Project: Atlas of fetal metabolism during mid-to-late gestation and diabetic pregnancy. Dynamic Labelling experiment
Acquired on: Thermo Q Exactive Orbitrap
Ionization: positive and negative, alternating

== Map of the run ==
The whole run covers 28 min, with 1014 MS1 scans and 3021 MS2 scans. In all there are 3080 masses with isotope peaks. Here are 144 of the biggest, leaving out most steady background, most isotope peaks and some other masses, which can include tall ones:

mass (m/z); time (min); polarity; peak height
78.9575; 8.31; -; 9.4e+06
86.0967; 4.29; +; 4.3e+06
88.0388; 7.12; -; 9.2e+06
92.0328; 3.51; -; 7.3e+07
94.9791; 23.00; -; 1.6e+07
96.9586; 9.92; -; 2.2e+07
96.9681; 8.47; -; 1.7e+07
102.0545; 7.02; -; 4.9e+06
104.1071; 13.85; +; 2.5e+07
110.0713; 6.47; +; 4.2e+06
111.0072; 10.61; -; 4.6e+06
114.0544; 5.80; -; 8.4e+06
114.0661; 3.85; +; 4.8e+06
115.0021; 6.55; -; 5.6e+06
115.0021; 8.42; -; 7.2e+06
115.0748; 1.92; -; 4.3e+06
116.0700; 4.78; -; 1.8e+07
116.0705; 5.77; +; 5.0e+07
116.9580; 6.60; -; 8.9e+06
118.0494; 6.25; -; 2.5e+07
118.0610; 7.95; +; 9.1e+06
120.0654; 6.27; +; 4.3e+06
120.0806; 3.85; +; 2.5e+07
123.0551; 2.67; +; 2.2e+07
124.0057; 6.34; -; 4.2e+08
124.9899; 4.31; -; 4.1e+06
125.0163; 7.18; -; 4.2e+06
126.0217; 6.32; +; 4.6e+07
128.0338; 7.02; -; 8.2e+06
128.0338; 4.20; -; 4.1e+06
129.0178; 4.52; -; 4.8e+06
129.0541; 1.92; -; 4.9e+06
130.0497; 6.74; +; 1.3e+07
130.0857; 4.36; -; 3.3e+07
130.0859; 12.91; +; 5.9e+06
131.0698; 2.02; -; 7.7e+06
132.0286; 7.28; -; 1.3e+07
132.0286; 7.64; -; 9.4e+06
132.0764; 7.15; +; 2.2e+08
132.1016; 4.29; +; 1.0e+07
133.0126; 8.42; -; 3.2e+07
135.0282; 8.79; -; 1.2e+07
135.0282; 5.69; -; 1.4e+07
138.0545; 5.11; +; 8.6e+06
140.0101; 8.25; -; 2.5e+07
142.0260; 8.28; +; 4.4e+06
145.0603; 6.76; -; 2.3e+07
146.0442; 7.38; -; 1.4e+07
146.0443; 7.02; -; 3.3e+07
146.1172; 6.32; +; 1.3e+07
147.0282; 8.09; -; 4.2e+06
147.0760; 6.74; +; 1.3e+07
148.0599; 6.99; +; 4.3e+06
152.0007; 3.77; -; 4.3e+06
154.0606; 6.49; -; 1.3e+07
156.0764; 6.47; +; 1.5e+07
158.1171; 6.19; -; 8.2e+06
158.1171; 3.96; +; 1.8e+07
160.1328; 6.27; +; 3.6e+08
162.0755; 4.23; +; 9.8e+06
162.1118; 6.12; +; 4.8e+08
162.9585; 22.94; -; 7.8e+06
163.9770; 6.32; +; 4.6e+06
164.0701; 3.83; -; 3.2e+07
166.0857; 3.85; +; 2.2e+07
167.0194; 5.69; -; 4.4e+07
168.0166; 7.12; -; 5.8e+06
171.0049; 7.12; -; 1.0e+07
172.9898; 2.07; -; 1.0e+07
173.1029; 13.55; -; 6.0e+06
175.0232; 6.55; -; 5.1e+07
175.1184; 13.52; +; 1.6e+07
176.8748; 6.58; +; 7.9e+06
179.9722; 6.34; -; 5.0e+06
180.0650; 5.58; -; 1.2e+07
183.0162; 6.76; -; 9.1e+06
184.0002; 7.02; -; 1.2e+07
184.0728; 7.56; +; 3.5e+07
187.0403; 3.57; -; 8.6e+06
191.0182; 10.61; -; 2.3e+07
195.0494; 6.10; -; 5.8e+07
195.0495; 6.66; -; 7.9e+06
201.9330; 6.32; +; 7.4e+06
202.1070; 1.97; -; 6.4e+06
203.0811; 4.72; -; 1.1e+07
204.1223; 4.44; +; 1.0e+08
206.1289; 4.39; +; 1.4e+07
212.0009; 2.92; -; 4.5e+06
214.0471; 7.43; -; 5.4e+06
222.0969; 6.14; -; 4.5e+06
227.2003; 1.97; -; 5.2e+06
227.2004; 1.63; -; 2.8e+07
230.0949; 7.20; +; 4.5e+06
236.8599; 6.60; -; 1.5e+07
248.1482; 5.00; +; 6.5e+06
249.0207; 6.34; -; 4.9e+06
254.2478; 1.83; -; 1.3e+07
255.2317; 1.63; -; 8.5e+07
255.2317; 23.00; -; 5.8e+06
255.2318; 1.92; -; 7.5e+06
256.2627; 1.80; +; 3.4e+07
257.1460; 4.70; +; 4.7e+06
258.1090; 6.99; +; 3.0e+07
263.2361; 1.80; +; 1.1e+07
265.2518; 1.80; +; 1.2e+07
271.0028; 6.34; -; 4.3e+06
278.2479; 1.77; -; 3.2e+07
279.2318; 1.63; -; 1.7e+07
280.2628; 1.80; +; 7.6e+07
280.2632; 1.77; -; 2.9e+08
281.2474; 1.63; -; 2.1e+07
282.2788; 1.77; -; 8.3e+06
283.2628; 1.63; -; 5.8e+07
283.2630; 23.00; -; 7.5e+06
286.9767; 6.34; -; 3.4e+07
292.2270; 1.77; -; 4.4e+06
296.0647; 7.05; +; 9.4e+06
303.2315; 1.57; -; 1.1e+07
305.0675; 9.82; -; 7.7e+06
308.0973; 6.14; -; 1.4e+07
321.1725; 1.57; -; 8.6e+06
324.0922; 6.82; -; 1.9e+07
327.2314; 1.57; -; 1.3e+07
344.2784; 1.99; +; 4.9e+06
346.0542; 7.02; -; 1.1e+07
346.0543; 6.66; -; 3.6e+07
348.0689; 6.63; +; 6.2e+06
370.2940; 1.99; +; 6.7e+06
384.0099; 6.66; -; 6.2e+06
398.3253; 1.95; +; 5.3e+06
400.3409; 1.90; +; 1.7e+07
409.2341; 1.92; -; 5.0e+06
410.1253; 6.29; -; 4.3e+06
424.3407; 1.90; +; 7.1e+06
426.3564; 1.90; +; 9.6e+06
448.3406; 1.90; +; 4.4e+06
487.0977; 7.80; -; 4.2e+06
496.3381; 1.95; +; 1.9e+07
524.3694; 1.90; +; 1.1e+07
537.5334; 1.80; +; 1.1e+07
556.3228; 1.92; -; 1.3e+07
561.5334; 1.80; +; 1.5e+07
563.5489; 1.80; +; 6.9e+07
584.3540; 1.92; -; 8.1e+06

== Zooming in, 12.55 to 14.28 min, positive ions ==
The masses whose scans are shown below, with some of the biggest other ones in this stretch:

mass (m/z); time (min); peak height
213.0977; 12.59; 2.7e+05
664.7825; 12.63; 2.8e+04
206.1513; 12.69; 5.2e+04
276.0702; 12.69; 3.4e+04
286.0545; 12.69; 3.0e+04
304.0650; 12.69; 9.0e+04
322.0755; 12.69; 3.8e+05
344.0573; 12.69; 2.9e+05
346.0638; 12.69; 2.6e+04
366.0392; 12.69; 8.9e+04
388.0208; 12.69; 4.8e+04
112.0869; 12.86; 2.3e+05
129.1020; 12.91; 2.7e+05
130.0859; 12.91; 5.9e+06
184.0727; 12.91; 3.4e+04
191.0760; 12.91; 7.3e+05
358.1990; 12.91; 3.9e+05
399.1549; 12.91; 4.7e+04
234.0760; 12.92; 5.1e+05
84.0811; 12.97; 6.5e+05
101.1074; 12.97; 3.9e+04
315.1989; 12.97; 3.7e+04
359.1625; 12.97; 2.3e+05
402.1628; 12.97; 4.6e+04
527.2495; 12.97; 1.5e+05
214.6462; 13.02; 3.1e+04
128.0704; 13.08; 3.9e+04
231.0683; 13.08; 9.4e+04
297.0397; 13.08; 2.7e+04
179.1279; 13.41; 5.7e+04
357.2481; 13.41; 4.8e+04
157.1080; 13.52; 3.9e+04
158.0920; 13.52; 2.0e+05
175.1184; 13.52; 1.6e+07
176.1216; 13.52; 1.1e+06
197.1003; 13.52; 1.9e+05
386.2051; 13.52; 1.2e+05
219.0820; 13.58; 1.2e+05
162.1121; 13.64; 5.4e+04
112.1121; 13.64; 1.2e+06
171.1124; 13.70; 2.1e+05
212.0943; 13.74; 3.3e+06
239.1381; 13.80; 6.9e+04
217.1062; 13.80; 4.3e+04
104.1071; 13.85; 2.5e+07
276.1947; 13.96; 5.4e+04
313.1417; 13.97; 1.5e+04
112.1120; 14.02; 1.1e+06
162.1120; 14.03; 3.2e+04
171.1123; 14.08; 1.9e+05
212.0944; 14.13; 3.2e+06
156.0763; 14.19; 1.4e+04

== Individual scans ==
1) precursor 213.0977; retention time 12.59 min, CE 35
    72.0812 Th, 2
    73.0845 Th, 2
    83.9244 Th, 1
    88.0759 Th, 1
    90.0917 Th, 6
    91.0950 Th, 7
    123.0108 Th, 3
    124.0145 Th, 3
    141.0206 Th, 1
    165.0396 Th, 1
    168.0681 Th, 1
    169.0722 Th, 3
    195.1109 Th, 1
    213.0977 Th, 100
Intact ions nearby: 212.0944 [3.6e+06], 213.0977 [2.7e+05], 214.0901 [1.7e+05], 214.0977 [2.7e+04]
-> Composition C7H18NO4S+; not identified further. The selected precursor is its M+1 isotope peak.

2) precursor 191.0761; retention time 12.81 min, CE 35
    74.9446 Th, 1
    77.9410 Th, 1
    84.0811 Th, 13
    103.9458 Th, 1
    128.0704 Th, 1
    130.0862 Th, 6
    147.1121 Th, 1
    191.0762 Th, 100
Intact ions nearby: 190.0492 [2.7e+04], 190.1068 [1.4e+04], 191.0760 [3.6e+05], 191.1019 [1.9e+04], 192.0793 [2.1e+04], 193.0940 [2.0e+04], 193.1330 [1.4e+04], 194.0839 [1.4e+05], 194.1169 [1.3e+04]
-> No confident formula. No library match.

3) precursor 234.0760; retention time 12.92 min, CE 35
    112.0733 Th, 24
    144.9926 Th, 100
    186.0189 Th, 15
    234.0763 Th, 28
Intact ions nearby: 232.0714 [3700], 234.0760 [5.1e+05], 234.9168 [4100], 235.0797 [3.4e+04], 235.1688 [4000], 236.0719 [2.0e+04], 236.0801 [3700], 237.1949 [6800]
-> Tentatively C[N+](C)(CCO)CCCS(=O)(=O)[O-] (C7H17NO4S, [M+Na]+). Likely class: Organic sulfonic acids and derivatives.
Fragment ions:
- 112.0733: C4H11NNaO+
- 144.9926: C3H6NaO3S+ (C4H11NO lost)
- 234.0763: C7H17NNaO4S+ precursor
Candidates for C7H17NO4S [M+Na]+, with the chance of each:
- C[N+](C)(CCO)CCCS(=O)(=O)[O-] (0.53)
- not listed (0.47)

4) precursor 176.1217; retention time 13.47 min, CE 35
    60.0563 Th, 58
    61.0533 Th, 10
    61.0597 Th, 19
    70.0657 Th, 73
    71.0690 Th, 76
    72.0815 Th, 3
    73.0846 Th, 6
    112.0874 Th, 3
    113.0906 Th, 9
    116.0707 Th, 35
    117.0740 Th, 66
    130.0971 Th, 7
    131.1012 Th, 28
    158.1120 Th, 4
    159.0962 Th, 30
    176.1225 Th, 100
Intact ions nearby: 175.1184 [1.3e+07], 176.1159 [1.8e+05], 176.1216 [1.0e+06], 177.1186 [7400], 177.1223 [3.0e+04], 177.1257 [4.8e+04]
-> Composition C6H15N4O2+; not identified further. The selected precursor is its M+1 isotope peak.

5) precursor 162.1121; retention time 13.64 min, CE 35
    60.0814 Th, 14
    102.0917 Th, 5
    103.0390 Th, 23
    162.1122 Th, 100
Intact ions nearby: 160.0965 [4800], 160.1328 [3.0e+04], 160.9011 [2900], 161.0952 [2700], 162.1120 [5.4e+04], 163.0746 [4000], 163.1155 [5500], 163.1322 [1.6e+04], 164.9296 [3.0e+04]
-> Composition C7H16NO3+; not identified further.
Fragment ions:
- 60.0814: C3H10N+
- 102.0917: C5H12NO+ (C2H4O2 lost)
- 103.0390: C4H7O3+ (C3H9N lost)
- 162.1122: C7H16NO3+ precursor

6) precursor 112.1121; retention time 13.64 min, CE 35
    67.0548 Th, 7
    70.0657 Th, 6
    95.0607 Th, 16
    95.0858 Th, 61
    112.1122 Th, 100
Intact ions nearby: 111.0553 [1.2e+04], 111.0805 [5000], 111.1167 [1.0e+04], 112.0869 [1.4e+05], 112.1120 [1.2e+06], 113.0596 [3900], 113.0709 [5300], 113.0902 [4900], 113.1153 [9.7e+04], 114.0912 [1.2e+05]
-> Composition C7H14N+; not identified further.
Fragment ions:
- 67.0548: C5H7+ (C2H7N lost)
- 70.0657: C4H8N+ (C3H6 lost)
- 95.0858: C7H11+ (NH3 lost)
- 112.1122: C7H14N+ precursor
Candidates for C7H13N [M+H]+, with the chance of each:
- 2,4-dimethylpenta-1,3-dien-1-amine, CC(C)=CC(C)=CN (0.04)
- 2,2-dimethylcyclopentan-1-imine, CC1(C)CCCC1=N (0.04)
- 2,2,5-trimethyl-3,4-dihydropyrrole, CC1=NC(C)(C)CC1 (0.04)
- not listed (0.88)

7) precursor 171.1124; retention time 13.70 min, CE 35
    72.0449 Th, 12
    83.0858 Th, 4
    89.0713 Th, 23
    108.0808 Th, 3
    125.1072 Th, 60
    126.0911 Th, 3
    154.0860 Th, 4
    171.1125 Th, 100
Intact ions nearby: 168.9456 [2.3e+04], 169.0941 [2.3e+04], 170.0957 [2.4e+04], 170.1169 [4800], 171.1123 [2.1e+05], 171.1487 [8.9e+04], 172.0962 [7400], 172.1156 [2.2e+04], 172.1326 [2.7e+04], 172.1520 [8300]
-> Composition C8H15N2O2+; not identified further.
Fragment ions:
- 72.0449: C3H6NO+ (C5H9NO lost)
- 83.0858: C6H11+ (C2H4N2O2 lost)
- 89.0713: C3H9N2O+ (C5H6O lost)
- 108.0808: C7H10N+ (CH5NO2 lost)
- 125.1072: C7H13N2+ (CH2O2 lost)
- 126.0911: C7H12NO+ (CH3NO lost)
- 154.0860: C8H12NO2+ (NH3 lost)
- 171.1125: C8H15N2O2+ precursor

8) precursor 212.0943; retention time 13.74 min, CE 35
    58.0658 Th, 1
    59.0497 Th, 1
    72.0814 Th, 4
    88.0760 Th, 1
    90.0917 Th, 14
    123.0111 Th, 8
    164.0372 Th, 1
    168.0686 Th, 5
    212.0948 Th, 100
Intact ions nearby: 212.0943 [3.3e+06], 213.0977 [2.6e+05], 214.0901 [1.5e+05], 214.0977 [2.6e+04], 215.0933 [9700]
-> Composition C7H18NO4S+; not identified further. Likely class: Organic sulfonic acids and derivatives.
Fragment ions:
- 58.0658: C3H8N+
- 59.0497: C3H7O+
- 72.0814: C4H10N+
- 88.0760: C4H10NO+
- 90.0917: C4H12NO+
- 123.0111: C3H7O3S+ (C4H11NO lost)
- 164.0372: C5H10NO3S+
- 168.0686: C5H14NO3S+ (C2H4O lost)
- 212.0948: C7H18NO4S+ precursor

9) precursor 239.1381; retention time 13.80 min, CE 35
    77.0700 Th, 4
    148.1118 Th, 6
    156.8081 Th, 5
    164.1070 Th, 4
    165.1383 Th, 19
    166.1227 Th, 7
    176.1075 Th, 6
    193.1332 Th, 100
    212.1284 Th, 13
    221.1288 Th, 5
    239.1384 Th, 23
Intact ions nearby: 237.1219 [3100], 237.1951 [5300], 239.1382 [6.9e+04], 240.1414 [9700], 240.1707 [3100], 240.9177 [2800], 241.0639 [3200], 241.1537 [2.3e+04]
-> Composition C12H19N2O3+; not identified further. Likely class: Carboxylic acids and derivatives.
Fragment ions:
- 77.0700: C2H9N2O+
- 148.1118: C10H14N+ (C2H5NO3 lost)
- 164.1070: C10H14NO+ (C2H5NO2 lost)
- 165.1383: C10H17N2+ (C2H2O3 lost)
- 166.1227: C10H16NO+ (C2H3NO2 lost)
- 176.1075: C11H14NO+ (CH5NO2 lost)
- 193.1332: C11H17N2O+ (CH2O2 lost)
- 212.1284: C11H18NO3+ (HCN lost)
- 221.1288: C12H17N2O2+ (H2O lost)
- 239.1384: C12H19N2O3+ precursor
Candidates for C12H18N2O3 [M+H]+, with the chance of each:
- O=C(O)C1C2CNCC(C2)C2CCCC(=O)N21 (0.04)
- 2-amino-6-(2-formyl-5-methylpyrrol-1-yl)hexanoic acid, Cc1ccc(C=O)n1CCCCC(N)C(=O)O (in silico) (0.04)
- O=C(O)C1CC2(CN1)CC1(CCCC1)NC2=O (0.03)
- not listed (0.89)

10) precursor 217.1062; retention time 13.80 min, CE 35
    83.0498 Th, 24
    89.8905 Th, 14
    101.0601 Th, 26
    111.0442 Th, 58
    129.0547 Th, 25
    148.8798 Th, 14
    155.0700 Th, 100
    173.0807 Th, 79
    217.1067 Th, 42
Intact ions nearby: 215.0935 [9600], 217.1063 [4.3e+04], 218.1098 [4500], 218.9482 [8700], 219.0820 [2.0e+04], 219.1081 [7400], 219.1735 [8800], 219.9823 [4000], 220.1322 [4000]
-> Likely formula C10H16O5 ([M+H]+, ion C10H17O5+).
Fragment ions:
- 83.0498: C5H7O+
- 101.0601: C5H9O2+
- 111.0442: C6H7O2+
- 129.0547: C6H9O3+ (C4H8O2 lost)
- 155.0700: C8H11O3+ (C2H6O2 lost)
- 173.0807: C8H13O4+ (C2H4O lost)
- 217.1067: C10H17O5+ precursor

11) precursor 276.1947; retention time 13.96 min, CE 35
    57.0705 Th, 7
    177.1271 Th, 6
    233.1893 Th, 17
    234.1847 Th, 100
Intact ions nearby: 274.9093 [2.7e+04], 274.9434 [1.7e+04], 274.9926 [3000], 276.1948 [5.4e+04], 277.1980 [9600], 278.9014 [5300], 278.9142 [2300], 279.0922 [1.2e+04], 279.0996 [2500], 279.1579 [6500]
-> Composition C17H26NO2+; not identified further.
Fragment ions:
- 57.0705: C4H9+
- 177.1271: C12H17O+ (C5H9NO lost)
- 233.1893: C16H25O+ (HNCO lost)
- 234.1847: C15H24NO+ (C2H2O lost)
Candidates for C17H25NO2 [M+H]+, with the chance of each:
- CC(C)(C)c1cc(C2CC(=O)N2)cc(C(C)(C)C)c1O (in silico) (0.10)
- 3-(3,5-ditert-butyl-2-hydroxyphenyl)prop-2-enamide, CC(C)(C)c1cc(C=CC(N)=O)c(O)c(C(C)(C)C)c1 (0.03)
- not listed (0.87)

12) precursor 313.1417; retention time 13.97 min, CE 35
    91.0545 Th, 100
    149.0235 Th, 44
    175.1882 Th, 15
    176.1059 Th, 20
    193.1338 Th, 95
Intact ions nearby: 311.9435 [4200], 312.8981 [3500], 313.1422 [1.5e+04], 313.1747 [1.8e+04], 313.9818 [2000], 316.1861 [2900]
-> Tentatively Benzyl butyl phthalate, CCCCOC(=O)c1ccccc1C(=O)OCc1ccccc1 or a related isomer (C19H20O4, [M+H]+). Likely class: Benzene and substituted derivatives. The spectrum may be mixed.
Fragment ions:
- 91.0545: C7H7+
- 149.0235: C8H5O3+

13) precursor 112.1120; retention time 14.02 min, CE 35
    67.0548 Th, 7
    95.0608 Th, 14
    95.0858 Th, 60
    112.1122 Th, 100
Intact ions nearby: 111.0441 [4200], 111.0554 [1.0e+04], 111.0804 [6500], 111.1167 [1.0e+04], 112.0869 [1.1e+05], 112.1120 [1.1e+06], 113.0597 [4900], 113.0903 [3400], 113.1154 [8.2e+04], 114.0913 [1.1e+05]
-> Composition C7H14N+; not identified further.
Fragment ions:
- 67.0548: C5H7+ (C2H7N lost)
- 95.0858: C7H11+ (NH3 lost)
- 112.1122: C7H14N+ precursor

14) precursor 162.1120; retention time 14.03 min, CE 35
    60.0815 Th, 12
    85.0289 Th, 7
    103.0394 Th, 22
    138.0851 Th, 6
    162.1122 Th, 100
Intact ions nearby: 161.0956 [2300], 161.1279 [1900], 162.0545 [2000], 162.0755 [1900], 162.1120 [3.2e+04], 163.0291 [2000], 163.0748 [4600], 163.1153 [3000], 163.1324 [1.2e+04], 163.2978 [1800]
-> Composition C7H16NO3+; not identified further.
Fragment ions:
- 60.0815: C3H10N+
- 85.0289: C4H5O2+
- 103.0394: C4H7O3+ (C3H9N lost)
- 162.1122: C7H16NO3+ precursor

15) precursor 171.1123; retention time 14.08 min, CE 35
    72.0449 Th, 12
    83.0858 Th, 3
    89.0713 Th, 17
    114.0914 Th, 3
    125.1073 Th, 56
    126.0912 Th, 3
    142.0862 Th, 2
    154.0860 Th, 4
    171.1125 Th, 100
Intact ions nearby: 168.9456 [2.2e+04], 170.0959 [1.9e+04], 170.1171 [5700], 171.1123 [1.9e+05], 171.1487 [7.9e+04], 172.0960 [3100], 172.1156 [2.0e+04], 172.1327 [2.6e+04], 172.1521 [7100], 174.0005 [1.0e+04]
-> Composition C8H15N2O2+; not identified further.
Fragment ions:
- 72.0449: C3H6NO+ (C5H9NO lost)
- 83.0858: C6H11+ (C2H4N2O2 lost)
- 89.0713: C3H9N2O+ (C5H6O lost)
- 114.0914: C6H12NO+ (C2H3NO lost)
- 125.1073: C7H13N2+ (CH2O2 lost)
- 126.0912: C7H12NO+ (CH3NO lost)
- 142.0862: C7H12NO2+ (CH3N lost)
- 154.0860: C8H12NO2+ (NH3 lost)
- 171.1125: C8H15N2O2+ precursor

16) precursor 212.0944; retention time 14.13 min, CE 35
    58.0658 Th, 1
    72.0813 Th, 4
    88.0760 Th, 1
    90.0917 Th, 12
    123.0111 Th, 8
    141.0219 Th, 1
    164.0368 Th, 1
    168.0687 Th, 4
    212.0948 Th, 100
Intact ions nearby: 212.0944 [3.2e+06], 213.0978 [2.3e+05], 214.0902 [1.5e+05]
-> Composition C7H18NO4S+; not identified further. Likely class: Organic sulfonic acids and derivatives.
Fragment ions:
- 58.0658: C3H8N+
- 72.0813: C4H10N+
- 88.0760: C4H10NO+
- 90.0917: C4H12NO+
- 123.0111: C3H7O3S+ (C4H11NO lost)
- 141.0219: C3H9O4S+ (C4H9N lost)
- 164.0368: C5H10NO3S+
- 168.0687: C5H14NO3S+ (C2H4O lost)
- 212.0948: C7H18NO4S+ precursor

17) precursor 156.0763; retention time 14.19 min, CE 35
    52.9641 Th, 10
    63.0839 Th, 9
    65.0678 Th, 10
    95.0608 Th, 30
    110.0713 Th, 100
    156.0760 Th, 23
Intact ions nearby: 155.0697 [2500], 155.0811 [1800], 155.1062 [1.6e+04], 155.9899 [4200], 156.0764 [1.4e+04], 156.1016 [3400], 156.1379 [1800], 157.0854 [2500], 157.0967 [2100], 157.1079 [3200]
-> Likely formula C6H9N3O2 ([M+H]+, ion C6H10N3O2+).
Fragment ions:
- 95.0608: C5H7N2+ (CH3NO2 lost)
- 110.0713: C5H8N3+ (CH2O2 lost)
- 156.0760: C6H10N3O2+ precursor
Candidates for C6H9N3O2 [M+H]+, with the chance of each:
- histidine, NC(Cc1c[nH]cn1)C(=O)O (0.42)
- 3-Imidazolyl-alanine, NC(Cc1ncc[nH]1)C(=O)O (0.05)
- Cc1ncc(N)n1CC(=O)O (in silico) (0.04)
- not listed (0.49)

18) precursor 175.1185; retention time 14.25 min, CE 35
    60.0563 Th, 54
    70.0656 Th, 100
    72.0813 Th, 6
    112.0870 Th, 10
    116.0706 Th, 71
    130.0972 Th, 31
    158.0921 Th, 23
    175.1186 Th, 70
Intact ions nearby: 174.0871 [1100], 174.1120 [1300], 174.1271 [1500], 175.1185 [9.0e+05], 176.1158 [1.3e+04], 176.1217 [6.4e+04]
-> [M+H]+ of Arginine (C6H14N4O2); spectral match. C(CNC(=N)N)CC(N)C(=O)O. Belongs to Organic acids and derivatives > Carboxylic acids and derivatives.
Fragment ions:
- 70.0656: C4H8N+
- 72.0813: C4H10N+
- 112.0870: C5H10N3+ (CH5NO2 lost)
- 116.0706: C5H10NO2+ (*CCCC(N)C(=O)O)
- 130.0972: C5H12N3O+ (CH3NO lost)
- 158.0921: C6H12N3O2+ (NH3 lost)
- 175.1186: C6H15N4O2+ precursor

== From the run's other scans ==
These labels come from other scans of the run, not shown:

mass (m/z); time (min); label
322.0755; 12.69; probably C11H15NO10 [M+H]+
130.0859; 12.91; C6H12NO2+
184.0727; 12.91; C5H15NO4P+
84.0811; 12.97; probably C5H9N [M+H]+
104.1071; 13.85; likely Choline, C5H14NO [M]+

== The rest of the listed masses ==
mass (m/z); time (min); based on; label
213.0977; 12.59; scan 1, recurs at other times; perhaps an isotope peak of C7H18NO4S+ (perhaps background, or a peak's tail)
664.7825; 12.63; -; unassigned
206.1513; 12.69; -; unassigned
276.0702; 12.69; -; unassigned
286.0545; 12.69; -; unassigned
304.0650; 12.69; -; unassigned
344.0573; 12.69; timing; probably [M+Na]+ of the molecule that gives 322.0755 (C11H15NO10)
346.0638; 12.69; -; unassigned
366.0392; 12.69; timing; probably [M+2Na-H]+ of the molecule that gives 322.0755 (C11H15NO10)
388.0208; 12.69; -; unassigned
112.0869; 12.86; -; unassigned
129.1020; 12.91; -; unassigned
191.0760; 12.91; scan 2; unassigned
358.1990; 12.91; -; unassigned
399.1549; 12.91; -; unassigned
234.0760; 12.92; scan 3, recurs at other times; tentatively C[N+](C)(CCO)CCCS(=O)(=O)[O-], C7H17NO4S [M+Na]+, usually a lab contaminant (perhaps background, or a peak's tail)
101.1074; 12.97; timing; probably [M+NH4]+ of the molecule that gives 84.0811 (C5H9N)
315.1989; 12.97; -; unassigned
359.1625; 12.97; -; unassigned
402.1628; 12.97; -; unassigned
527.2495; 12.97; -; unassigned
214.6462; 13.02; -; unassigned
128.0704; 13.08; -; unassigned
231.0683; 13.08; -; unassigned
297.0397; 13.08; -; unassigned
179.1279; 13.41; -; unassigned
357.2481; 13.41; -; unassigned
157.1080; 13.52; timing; probably [M+H-H2O]+ of the molecule that gives 175.1184 (putatively Arginine)
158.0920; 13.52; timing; probably [M+H-NH3]+ of the molecule that gives 175.1184 (putatively Arginine)
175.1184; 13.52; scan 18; putatively Arginine, C6H14N4O2 [M+H]+
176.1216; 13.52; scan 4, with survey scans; probably an isotope peak of 175.1184
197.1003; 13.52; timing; probably [M+Na]+ of the molecule that gives 175.1184 (putatively Arginine)
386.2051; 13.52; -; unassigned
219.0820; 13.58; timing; probably [M+2Na-H]+ of the molecule that gives 175.1184 (putatively Arginine)
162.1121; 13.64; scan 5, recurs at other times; C7H16NO3+ (perhaps background, or a peak's tail)
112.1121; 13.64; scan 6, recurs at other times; C7H14N+ (perhaps background, or a peak's tail)
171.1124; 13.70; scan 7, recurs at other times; C8H15N2O2+ (perhaps background, or a peak's tail)
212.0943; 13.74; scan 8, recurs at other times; C7H18NO4S+ (perhaps background, or a peak's tail)
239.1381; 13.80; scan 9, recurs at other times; C12H19N2O3+ (perhaps background, or a peak's tail)
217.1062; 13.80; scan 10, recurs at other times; probably C10H16O5 [M+H]+ (perhaps background, or a peak's tail)
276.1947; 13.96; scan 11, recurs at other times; C17H26NO2+ (perhaps background, or a peak's tail)
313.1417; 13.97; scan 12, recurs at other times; tentatively Benzyl butyl phthalate or an isomer, C19H20O4 [M+H]+ (the spectrum may be mixed), usually a lab contaminant (perhaps background, or a peak's tail)
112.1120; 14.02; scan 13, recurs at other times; C7H14N+ (perhaps background, or a peak's tail)
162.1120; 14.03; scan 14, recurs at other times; C7H16NO3+ (perhaps background, or a peak's tail)
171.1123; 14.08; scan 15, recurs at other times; C8H15N2O2+ (perhaps background, or a peak's tail)
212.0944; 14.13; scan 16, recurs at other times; C7H18NO4S+ (perhaps background, or a peak's tail)
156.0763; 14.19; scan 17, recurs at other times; probably C6H9N3O2 [M+H]+ (perhaps background, or a peak's tail)

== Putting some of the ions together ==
- At 12.69 min, 3 masses probably come from one molecule, C11H15NO10: 322.0755 [M+H]+, 344.0573 [M+Na]+ and 366.0392 [M+2Na-H]+.
- At 12.97 min, 2 masses probably come from one molecule, C5H9N: 84.0811 [M+H]+ and 101.1074 [M+NH4]+.
- At 13.52 min, 5 masses probably come from one molecule, putatively Arginine (C6H14N4O2): 175.1184 [M+H]+, 197.1003 [M+Na]+, 157.1080 [M+H-H2O]+, 219.0820 [M+2Na-H]+ and 158.0920 [M+H-NH3]+.